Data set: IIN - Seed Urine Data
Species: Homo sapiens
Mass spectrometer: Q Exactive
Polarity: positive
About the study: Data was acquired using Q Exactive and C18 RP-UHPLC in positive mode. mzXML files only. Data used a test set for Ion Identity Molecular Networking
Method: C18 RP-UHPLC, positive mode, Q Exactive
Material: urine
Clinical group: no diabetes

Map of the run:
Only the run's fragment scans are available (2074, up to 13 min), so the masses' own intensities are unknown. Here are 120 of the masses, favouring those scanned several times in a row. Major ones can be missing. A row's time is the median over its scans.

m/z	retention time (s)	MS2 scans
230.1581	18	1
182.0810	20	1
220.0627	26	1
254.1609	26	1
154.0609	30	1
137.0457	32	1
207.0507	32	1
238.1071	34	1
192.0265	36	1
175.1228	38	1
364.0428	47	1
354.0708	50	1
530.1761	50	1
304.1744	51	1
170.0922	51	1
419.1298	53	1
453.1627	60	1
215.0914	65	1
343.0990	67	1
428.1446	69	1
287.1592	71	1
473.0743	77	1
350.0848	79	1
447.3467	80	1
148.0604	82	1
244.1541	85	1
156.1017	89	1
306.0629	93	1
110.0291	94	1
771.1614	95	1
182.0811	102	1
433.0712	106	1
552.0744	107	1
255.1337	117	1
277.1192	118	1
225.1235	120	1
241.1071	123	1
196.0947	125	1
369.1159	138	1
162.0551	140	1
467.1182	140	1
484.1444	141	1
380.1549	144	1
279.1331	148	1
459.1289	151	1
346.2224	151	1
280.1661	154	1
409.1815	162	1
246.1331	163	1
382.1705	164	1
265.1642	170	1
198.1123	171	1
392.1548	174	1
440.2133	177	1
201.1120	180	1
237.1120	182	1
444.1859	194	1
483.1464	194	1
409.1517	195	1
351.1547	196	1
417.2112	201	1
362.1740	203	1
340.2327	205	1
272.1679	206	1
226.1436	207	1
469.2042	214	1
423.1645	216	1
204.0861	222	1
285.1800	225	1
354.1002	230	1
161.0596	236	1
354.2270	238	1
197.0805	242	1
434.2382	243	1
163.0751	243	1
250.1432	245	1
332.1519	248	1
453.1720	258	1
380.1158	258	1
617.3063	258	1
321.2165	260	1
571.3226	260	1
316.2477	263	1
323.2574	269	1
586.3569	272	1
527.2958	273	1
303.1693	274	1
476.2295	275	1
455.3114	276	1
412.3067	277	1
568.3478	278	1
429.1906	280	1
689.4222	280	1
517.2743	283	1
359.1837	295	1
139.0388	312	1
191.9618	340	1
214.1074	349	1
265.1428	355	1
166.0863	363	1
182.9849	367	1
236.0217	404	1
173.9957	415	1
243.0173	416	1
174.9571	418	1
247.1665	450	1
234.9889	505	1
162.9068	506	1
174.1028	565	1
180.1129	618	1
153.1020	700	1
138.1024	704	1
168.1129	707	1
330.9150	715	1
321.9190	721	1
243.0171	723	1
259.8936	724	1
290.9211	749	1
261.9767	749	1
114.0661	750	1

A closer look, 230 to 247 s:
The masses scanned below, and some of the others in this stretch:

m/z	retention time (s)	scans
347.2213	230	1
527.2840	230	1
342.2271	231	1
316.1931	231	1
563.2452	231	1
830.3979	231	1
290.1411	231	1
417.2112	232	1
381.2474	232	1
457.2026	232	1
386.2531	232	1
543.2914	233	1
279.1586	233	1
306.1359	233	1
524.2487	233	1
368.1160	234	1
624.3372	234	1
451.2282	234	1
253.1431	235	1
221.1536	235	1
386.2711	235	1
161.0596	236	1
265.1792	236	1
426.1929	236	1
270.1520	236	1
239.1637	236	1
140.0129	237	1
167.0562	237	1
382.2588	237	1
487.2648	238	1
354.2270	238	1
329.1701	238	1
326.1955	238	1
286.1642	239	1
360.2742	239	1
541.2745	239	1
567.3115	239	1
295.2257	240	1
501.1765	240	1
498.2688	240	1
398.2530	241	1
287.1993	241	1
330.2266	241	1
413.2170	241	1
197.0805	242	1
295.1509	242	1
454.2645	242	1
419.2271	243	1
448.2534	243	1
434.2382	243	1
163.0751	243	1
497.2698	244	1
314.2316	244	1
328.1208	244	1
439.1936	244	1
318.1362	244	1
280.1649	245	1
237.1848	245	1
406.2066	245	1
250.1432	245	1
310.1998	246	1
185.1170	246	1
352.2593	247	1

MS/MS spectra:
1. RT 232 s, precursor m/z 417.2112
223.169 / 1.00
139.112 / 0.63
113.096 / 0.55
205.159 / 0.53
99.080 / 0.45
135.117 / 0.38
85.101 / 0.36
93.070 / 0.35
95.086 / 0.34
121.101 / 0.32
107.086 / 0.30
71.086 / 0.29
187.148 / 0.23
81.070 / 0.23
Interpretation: Ion C20H33O9+, likely [M+H]+ of C20H32O9; structure open. Confidence 0.79.
Peaks:
  223.169 C14H23O2+
  205.159 C14H21O+
  187.148 C14H19+
  139.112 C9H15O+
  135.117 C10H15+
  121.101 C9H13+
  113.096 C7H13O+
  107.086 C8H11+
  99.080 C6H11O+
  95.086 C7H11+
  93.070 C7H9+
  85.101 C6H13+
  81.070 C6H9+
  71.086 C5H11+

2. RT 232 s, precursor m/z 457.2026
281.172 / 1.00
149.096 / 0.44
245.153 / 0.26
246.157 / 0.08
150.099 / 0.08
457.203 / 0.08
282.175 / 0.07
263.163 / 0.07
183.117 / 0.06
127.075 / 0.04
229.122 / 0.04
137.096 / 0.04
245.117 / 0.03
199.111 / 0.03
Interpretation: Best ion formula, uncertain: C20H34NaO10+. This ion alone may not settle the call. Confidence 0.61.
Peaks:
  457.203 precursor
  281.172 C14H26NaO4+
  263.163 C16H23O3+
  245.153 C16H21O2+
  183.117 C14H15+
  149.096 C10H13O+
  127.075 C7H11O2+

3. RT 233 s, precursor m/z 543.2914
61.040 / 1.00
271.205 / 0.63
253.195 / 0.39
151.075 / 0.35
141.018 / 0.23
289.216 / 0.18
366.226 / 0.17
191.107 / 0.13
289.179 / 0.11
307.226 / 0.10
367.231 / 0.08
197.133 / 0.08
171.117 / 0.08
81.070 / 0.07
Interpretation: Ranked ion formulas (unconfirmed): C26H43N2O10+ 0.24. By mass alone: 171.117 C13H15+, 81.070 C6H9+.

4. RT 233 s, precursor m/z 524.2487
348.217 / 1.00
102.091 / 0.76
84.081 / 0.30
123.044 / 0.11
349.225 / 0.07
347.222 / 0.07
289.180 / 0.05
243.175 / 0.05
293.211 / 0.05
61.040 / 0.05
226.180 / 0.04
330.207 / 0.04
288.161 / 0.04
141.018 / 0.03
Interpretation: Ion C26H38NO10+, likely [M+H]+ of C26H37NO10; structure open. Confidence 0.73.
Peaks:
  348.217 C20H30NO4+
  347.222 C21H31O4+
  330.207 C20H28NO3+
  293.211 C18H29O3+
  289.180 C18H25O3+
  243.175 C17H23O+
  226.180 C13H24NO2+
  123.044 C7H7O2+
  102.091 C5H12NO+
  84.081 C5H10N+

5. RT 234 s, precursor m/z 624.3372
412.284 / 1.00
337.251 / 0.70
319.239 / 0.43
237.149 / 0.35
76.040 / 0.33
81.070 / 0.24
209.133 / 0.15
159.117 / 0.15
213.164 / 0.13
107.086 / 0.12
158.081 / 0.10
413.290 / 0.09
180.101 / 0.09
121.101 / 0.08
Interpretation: Tentatively CC(CCC(=O)NCC(=O)O)C1CCC2C3C(O)CC4CC(OC5OC(C(=O)O)C(O)C(O)C5O)CCC4(C)C3CC(O)C12C or a related isomer (C32H51NO12, [M+H-H2O]+). Confidence 0.51. Class: Steroids and steroid derivatives.
Peaks:
  412.284 C26H38NO3+
  337.251 C24H33O+
  237.149 C14H21O3+
  213.164 C16H21+
  209.133 C16H17+
  180.101 C10H14NO2+
  159.117 C12H15+
  158.081 C7H12NO3+
  121.101 C9H13+
  107.086 C8H11+
  81.070 C6H9+
  76.040 C2H6NO2+
Structure candidates for C32H51NO12 [M+H-H2O]+, most likely first:
  CC(CCC(=O)NCC(=O)O)C1CCC2C3C(O)CC4CC(OC5OC(C(=O)O)C(O)C(O)C5O)CCC4(C)C3CC(O)C12C: 0.12
  CC(CCC(=O)NCC(=O)O)C1CCC2C3C(O)CC4CC(O)CCC4(C)C3CC(OC3OC(C(=O)O)C(O)C(O)C3O)C12C (in silico): 0.06
  CC(CCC(=O)NCC(=O)O)C1CCC2C3CCC4CC(OC5OC(C(=O)O)C(O)C(O)C5O)CC(O)C4(C)C3CC(O)C12C: 0.05
  other: 0.77

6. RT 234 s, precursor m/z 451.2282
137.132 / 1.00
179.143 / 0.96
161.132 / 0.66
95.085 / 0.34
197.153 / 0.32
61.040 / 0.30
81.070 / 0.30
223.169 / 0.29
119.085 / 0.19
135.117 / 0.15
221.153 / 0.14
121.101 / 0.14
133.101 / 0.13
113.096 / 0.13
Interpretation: Ranked ion formulas (unconfirmed): C19H35N2O10+ 0.53. If C19H35N2O10+: assigned ions: 223.169 C14H23O2+, 221.153 C14H21O2+, 197.153 C12H21O2+, 179.143 C12H19O+, 161.132 C12H17+, 137.132 C10H17+, 135.117 C10H15+, 133.101 C10H13+, 121.101 C9H13+, 119.085 C9H11+, 113.096 C7H13O+, 95.085 C7H11+, 81.070 C6H9+.

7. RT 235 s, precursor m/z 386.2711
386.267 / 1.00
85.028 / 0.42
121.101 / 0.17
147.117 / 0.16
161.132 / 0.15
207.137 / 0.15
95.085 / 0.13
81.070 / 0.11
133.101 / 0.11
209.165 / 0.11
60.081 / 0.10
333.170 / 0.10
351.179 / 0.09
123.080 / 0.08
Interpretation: Ranked ion formulas (unconfirmed): C21H40NO3S+ 0.60. If right, neutral C21H39NO3S, [M+H]+. If C21H40NO3S+: assigned ions: 207.137 C13H19O2+, 161.132 C12H17+, 147.117 C11H15+, 133.101 C10H13+, 123.080 C8H11O+, 121.101 C9H13+, 95.085 C7H11+, 85.028 C4H5O2+, 81.070 C6H9+, 60.081 C3H10N+.

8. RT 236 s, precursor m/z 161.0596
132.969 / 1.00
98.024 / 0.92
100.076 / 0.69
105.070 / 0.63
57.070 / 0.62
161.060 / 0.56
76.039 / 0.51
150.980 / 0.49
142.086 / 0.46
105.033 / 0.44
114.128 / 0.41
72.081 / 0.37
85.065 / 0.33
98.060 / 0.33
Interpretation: Best ion formula, uncertain: C10H9O2+. Some main peaks are unassigned, so the spectrum may be mixed.

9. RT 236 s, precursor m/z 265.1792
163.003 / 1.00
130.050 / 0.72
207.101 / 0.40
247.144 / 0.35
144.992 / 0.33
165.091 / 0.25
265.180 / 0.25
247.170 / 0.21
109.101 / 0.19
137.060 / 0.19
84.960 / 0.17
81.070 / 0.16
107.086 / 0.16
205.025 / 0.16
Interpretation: Ion formula C16H25O3+; adduct and structure open. Confidence 0.94.
Peaks:
  265.180 precursor
  247.170 C16H23O2+ (loss of H2O)
  207.101 C12H15O3+ (loss of C4H10)
  165.091 C10H13O2+
  137.060 C8H9O2+
  109.101 C8H13+
  107.086 C8H11+
  81.070 C6H9+

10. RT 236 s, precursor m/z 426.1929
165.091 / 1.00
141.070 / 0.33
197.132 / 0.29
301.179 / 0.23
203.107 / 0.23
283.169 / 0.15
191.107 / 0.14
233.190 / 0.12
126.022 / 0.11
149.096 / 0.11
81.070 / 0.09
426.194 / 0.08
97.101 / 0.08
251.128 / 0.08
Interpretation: Ion C21H32NO6S+, likely [M+H]+ of C21H31NO6S; structure open. Confidence 0.77.
Peaks:
  426.194 precursor
  301.179 C19H25O3+
  283.169 C19H23O2+
  251.128 C14H19O4+
  233.190 C16H25O+
  203.107 C13H15O2+
  197.132 C15H17+
  191.107 C12H15O2+
  165.091 C10H13O2+
  149.096 C10H13O+
  141.070 C11H9+
  126.022 C2H8NO3S+
  97.101 C7H13+
  81.070 C6H9+

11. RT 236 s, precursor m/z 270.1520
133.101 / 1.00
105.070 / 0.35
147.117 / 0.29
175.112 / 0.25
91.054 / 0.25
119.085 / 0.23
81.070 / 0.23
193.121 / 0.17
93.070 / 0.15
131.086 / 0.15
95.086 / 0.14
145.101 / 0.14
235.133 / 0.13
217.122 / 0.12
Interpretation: Best ion formula, uncertain: C14H24NO2S+. This ion alone may not settle the call. Confidence 0.77.
Peaks:
  193.121 C12H17O2+ (loss of C2H7NS)
  175.112 C12H15O+
  147.117 C11H15+
  145.101 C11H13+
  133.101 C10H13+
  131.086 C10H11+
  119.085 C9H11+
  105.070 C8H9+
  95.086 C7H11+
  93.070 C7H9+
  91.054 C7H7+
  81.070 C6H9+

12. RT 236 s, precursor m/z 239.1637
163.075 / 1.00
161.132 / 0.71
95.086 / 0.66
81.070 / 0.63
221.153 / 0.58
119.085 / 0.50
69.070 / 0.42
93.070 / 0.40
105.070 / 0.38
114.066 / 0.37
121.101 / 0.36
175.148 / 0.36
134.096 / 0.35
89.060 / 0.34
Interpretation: Mass differences fit H2O to 221.153, CH2O2 + H2O to 175.148. By mass alone: 161.132 C12H17+, 121.101 C9H13+, 119.085 C9H11+, 105.070 C8H9+, 95.086 C7H11+, 93.070 C7H9+, 89.060 C4H9O2+, 81.070 C6H9+, 69.070 C5H9+. Possible markers: 89.060 (polyethylene glycol unit).

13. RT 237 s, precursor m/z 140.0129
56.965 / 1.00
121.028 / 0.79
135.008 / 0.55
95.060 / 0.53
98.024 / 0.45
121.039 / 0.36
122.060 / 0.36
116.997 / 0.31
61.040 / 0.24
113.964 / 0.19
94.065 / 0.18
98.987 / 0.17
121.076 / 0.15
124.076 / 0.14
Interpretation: Not annotated.

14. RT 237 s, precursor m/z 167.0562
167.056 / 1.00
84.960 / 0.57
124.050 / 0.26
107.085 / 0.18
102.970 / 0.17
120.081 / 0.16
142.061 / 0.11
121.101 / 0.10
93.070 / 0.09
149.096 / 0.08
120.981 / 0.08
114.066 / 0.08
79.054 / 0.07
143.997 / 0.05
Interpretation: Ion C6H7N4O2+, likely [M+H]+ of C6H6N4O2; structure open.

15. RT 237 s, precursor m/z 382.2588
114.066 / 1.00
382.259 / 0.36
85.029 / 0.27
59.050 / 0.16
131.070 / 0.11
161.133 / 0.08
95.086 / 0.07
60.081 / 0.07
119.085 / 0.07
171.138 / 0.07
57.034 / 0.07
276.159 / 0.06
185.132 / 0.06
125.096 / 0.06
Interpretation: Ion formula C21H36NO5+; adduct and structure open. This scan alone may not settle the call.

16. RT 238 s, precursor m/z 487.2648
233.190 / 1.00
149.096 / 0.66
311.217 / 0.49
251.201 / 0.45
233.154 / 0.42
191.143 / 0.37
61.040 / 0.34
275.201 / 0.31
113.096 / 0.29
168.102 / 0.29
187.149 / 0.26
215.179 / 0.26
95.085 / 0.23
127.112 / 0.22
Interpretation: Ranked ion formulas (unconfirmed): C23H39N2O9+ 0.43. By mass alone: 149.096 C10H13O+, 127.112 C8H15O+, 113.096 C7H13O+, 95.085 C7H11+.

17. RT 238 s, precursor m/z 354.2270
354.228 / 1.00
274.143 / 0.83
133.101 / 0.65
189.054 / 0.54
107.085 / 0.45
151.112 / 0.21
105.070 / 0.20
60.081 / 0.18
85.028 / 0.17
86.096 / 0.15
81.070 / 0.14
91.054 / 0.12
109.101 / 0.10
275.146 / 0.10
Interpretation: Ion C19H32NO5+, likely [M+H]+ of C19H31NO5; structure open. Confidence 0.81.
Peaks:
  354.228 precursor
  274.143 C16H20NO3+
  189.054 C11H9O3+
  151.112 C10H15O+
  133.101 C10H13+
  109.101 C8H13+
  107.085 C8H11+
  105.070 C8H9+
  91.054 C7H7+
  86.096 C5H12N+
  85.028 C4H5O2+
  81.070 C6H9+
  60.081 C3H10N+
Structure candidates for C19H31NO5 [M+H]+, most likely first:
  CCC=CCC1C(=O)CCC1CC(=O)OC(CC(=O)[O-])C[N+](C)(C)C (in silico): 0.19
  other: 0.81

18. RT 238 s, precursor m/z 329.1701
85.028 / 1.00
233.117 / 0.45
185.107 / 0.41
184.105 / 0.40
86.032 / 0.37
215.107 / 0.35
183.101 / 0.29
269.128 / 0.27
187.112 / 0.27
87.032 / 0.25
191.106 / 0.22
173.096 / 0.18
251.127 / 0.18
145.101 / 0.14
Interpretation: Ranked ion formulas (unconfirmed): C15H25N2O6+ 0.18. By mass alone: 145.101 C11H13+, 85.028 C4H5O2+.

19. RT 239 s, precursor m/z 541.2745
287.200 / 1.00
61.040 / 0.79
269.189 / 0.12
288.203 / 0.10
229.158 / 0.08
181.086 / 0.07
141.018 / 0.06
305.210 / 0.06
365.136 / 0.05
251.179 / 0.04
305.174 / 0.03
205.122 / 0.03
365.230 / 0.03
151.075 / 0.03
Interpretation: Ranked ion formulas (unconfirmed): C26H41N2O10+ 0.36.

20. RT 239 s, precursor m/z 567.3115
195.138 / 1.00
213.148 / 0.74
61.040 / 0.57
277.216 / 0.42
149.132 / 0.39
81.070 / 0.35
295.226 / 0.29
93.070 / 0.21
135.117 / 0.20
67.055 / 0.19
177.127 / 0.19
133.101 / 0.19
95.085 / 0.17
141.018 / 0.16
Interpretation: Ranked ion formulas (unconfirmed): C25H47N2O12+ 0.61. If C25H47N2O12+: assigned product ions: 295.226 C18H31O3+, 277.216 C18H29O2+, 213.148 C12H21O3+, 195.138 C12H19O2+, 177.127 C12H17O+, 149.132 C11H17+, 141.018 C6H5O4+, 135.117 C10H15+, 133.101 C10H13+, 95.085 C7H11+, 93.070 C7H9+, 81.070 C6H9+, 67.055 C5H7+.

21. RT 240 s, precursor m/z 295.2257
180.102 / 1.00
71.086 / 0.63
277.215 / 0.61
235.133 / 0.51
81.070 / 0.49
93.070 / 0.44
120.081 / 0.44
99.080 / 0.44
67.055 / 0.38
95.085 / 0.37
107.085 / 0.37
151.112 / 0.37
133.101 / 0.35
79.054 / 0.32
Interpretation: Mass differences fit H2O to 277.215. By mass alone: 133.101 C10H13+, 107.085 C8H11+, 99.080 C6H11O+, 95.085 C7H11+, 93.070 C7H9+, 81.070 C6H9+, 79.054 C6H7+, 71.086 C5H11+, 67.055 C5H7+.

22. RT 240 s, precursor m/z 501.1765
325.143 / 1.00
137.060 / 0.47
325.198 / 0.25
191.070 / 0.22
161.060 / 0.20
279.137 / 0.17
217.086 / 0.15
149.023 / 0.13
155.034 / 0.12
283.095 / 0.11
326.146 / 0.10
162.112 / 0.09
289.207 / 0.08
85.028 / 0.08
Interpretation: Best ion formula, uncertain: C26H29O10+. This scan alone may not settle the call. Confidence 0.73.
Peaks:
  325.143 C20H21O4+
  279.137 C19H19O2+
  217.086 C13H13O3+
  191.070 C11H11O3+
  161.060 C10H9O2+
  155.034 C7H7O4+
  149.023 C8H5O3+
  137.060 C8H9O2+
  85.028 C4H5O2+

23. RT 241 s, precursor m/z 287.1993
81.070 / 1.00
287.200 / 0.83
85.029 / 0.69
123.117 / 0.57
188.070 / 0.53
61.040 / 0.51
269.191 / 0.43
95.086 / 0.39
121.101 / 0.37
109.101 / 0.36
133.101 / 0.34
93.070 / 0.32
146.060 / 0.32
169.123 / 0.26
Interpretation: Best ion formula, uncertain: C19H27O2+. Confidence 0.80.
Peaks:
  287.200 precursor
  269.191 C19H25O+ (loss of H2O)
  169.123 C10H17O2+
  133.101 C10H13+
  123.117 C9H15+
  121.101 C9H13+
  109.101 C8H13+
  95.086 C7H11+
  93.070 C7H9+
  85.029 C4H5O2+
  81.070 C6H9+

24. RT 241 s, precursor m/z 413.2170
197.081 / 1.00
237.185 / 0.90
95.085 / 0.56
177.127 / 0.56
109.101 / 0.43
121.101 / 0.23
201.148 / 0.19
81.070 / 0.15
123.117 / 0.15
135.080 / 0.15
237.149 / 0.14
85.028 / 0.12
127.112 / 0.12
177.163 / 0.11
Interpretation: Ion C21H33O8+, likely [M+H]+ of C21H32O8; structure open. Confidence 0.81.
Peaks:
  237.185 C15H25O2+
  237.149 C14H21O3+
  201.148 C11H21O3+
  197.081 C10H13O4+
  177.163 C13H21+
  177.127 C12H17O+
  135.080 C9H11O+
  127.112 C8H15O+
  123.117 C9H15+
  121.101 C9H13+
  109.101 C8H13+
  95.085 C7H11+
  85.028 C4H5O2+
  81.070 C6H9+

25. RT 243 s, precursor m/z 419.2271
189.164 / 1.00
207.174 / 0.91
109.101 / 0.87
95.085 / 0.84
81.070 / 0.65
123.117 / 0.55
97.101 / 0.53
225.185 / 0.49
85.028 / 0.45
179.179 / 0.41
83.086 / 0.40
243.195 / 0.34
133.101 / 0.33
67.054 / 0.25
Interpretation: Ion C20H35O9+, likely [M+H]+ of C20H34O9; structure open. Confidence 0.85.
Peaks:
  243.195 C14H27O3+
  225.185 C14H25O2+
  207.174 C14H23O+
  189.164 C14H21+
  179.179 C13H23+
  133.101 C10H13+
  123.117 C9H15+
  109.101 C8H13+
  97.101 C7H13+
  95.085 C7H11+
  85.028 C4H5O2+
  83.086 C6H11+
  81.070 C6H9+
  67.054 C5H7+

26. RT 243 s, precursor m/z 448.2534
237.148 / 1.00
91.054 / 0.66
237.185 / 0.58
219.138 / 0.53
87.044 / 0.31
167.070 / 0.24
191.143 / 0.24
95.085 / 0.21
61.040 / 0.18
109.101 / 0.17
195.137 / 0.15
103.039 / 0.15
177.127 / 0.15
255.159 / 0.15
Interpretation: Ion C21H38NO9+, likely [M+NH4]+ of C21H34O9; structure open. Confidence 0.78.
Peaks:
  255.159 C14H23O4+
  237.185 C15H25O2+
  237.148 C14H21O3+
  219.138 C14H19O2+
  195.137 C12H19O2+
  191.143 C13H19O+
  177.127 C12H17O+
  167.070 C9H11O3+
  109.101 C8H13+
  103.039 C4H7O3+
  95.085 C7H11+
  91.054 C7H7+
  87.044 C4H7O2+

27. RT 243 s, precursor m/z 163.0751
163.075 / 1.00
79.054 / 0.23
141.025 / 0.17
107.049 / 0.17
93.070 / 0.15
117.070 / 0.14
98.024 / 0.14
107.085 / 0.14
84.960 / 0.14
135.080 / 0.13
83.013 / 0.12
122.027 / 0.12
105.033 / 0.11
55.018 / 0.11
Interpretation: Mass differences fit CO to 135.080, CH2O2 to 117.070. By mass alone: 135.080 C9H11O+, 117.070 C9H9+, 107.085 C8H11+, 107.049 C7H7O+, 93.070 C7H9+, 83.013 C4H3O2+, 79.054 C6H7+, 55.018 C3H3O+.

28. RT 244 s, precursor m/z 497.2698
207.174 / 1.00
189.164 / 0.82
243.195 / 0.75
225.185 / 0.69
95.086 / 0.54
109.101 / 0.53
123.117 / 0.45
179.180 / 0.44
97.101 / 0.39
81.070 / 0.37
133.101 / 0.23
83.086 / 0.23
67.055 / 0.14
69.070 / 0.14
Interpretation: Ranked ion formulas (unconfirmed): C21H41N2O11+ 0.34. By mass alone: 133.101 C10H13+, 123.117 C9H15+, 109.101 C8H13+, 97.101 C7H13+, 95.086 C7H11+, 83.086 C6H11+, 81.070 C6H9+, 69.070 C5H9+, 67.055 C5H7+.

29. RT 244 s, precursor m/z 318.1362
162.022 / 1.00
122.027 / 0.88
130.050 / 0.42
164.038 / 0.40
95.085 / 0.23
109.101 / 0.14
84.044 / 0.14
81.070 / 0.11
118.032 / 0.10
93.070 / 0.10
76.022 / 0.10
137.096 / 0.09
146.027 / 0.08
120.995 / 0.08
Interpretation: Best ion formula, uncertain: C14H24NO5S+. Confidence 0.53.
Peaks:
  164.038 C5H10NO3S+
  162.022 C5H8NO3S+
  146.027 C5H8NO2S+
  137.096 C9H13O+
  130.050 C5H8NO3+
  122.027 C3H8NO2S+
  120.995 C3H5O3S+
  118.032 C4H8NOS+
  109.101 C8H13+
  95.085 C7H11+
  93.070 C7H9+
  84.044 C4H6NO+
  81.070 C6H9+
  76.022 C2H6NS+

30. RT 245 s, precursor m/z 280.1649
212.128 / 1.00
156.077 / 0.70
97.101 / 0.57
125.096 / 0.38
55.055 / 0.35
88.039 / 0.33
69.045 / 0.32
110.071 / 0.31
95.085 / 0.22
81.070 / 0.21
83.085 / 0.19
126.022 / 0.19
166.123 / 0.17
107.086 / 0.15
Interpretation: Ranked ion formulas (unconfirmed): C14H22N3O3+ 0.68. If right, neutral C14H21N3O3, [M+H]+. If C14H22N3O3+: fragment formulas: 212.128 C11H18NO3+, 166.123 C10H16NO+, 156.077 C6H10N3O2+, 125.096 C8H13O+, 110.071 C5H8N3+, 107.086 C8H11+, 97.101 C7H13+, 95.085 C7H11+, 88.039 C3H6NO2+, 83.085 C6H11+, 81.070 C6H9+, 69.045 C3H5N2+, 55.055 C4H7+.

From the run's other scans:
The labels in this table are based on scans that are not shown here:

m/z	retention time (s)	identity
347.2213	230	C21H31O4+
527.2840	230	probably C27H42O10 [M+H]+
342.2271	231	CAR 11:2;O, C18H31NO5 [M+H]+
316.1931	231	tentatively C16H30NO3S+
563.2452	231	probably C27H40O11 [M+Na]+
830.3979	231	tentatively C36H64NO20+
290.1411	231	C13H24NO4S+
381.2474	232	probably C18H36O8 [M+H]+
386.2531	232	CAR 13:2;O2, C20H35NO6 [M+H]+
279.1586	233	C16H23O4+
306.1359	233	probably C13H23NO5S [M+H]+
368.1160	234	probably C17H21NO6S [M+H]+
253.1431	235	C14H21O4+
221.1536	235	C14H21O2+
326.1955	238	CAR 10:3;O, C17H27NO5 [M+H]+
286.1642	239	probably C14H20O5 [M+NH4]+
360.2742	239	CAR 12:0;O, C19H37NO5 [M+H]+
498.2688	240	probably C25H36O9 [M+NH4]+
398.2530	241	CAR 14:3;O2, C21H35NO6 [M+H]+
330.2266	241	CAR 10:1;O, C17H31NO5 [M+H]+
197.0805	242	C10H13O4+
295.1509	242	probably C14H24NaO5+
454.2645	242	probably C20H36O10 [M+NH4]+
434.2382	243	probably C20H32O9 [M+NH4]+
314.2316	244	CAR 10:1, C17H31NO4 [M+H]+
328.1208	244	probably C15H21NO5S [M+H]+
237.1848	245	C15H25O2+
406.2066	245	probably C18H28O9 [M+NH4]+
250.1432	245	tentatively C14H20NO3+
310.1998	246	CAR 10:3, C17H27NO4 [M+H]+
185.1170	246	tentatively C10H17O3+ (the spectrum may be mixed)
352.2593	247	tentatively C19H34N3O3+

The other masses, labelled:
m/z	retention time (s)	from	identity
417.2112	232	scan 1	probably C20H32O9 [M+H]+
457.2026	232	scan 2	tentatively C20H34NaO10+
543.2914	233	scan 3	not assigned
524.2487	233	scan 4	probably C26H37NO10 [M+H]+
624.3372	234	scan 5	tentatively CC(CCC(=O)NCC(=O)O)C1CCC2C3C(O)CC4CC(OC5OC(C(=O)O)C(O)C(O)C5O)CCC4(C)C3CC(O)C12C or an isomer, C32H51NO12 [M+H-H2O]+
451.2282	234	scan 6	not assigned
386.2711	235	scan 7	not assigned
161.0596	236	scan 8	tentatively C10H9O2+ (the spectrum may be mixed)
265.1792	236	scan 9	C16H25O3+
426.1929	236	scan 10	probably C21H31NO6S [M+H]+
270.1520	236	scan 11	tentatively C14H24NO2S+
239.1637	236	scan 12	not assigned
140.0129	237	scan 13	not assigned
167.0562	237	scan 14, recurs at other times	probably C6H6N4O2 [M+H]+ (perhaps background, or a peak's tail)
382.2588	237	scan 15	probably C21H36NO5+
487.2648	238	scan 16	not assigned
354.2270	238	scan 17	probably C19H31NO5 [M+H]+
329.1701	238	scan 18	not assigned
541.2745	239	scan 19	not assigned
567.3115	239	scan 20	not assigned
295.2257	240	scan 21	not assigned
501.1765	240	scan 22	tentatively C26H29O10+
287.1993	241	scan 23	tentatively C19H27O2+
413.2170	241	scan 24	probably C21H32O8 [M+H]+
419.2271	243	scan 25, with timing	probably [M+H-H2O]+ of the molecule that gives 454.2645 (C20H36O10)
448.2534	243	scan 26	probably C21H34O9 [M+NH4]+
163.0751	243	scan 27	not assigned
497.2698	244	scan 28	not assigned
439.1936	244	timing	probably [M+Na]+ of the molecule that gives 434.2382 (C20H32O9)
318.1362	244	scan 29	tentatively C14H24NO5S+
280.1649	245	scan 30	not assigned

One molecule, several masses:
- At 242 s, 2 masses probably come from one molecule, C20H36O10: 454.2645 [M+NH4]+ and 419.2271 [M+H-H2O]+.
- At 243 s, 2 masses probably come from one molecule, C20H32O9: 434.2382 [M+NH4]+ and 439.1936 [M+Na]+.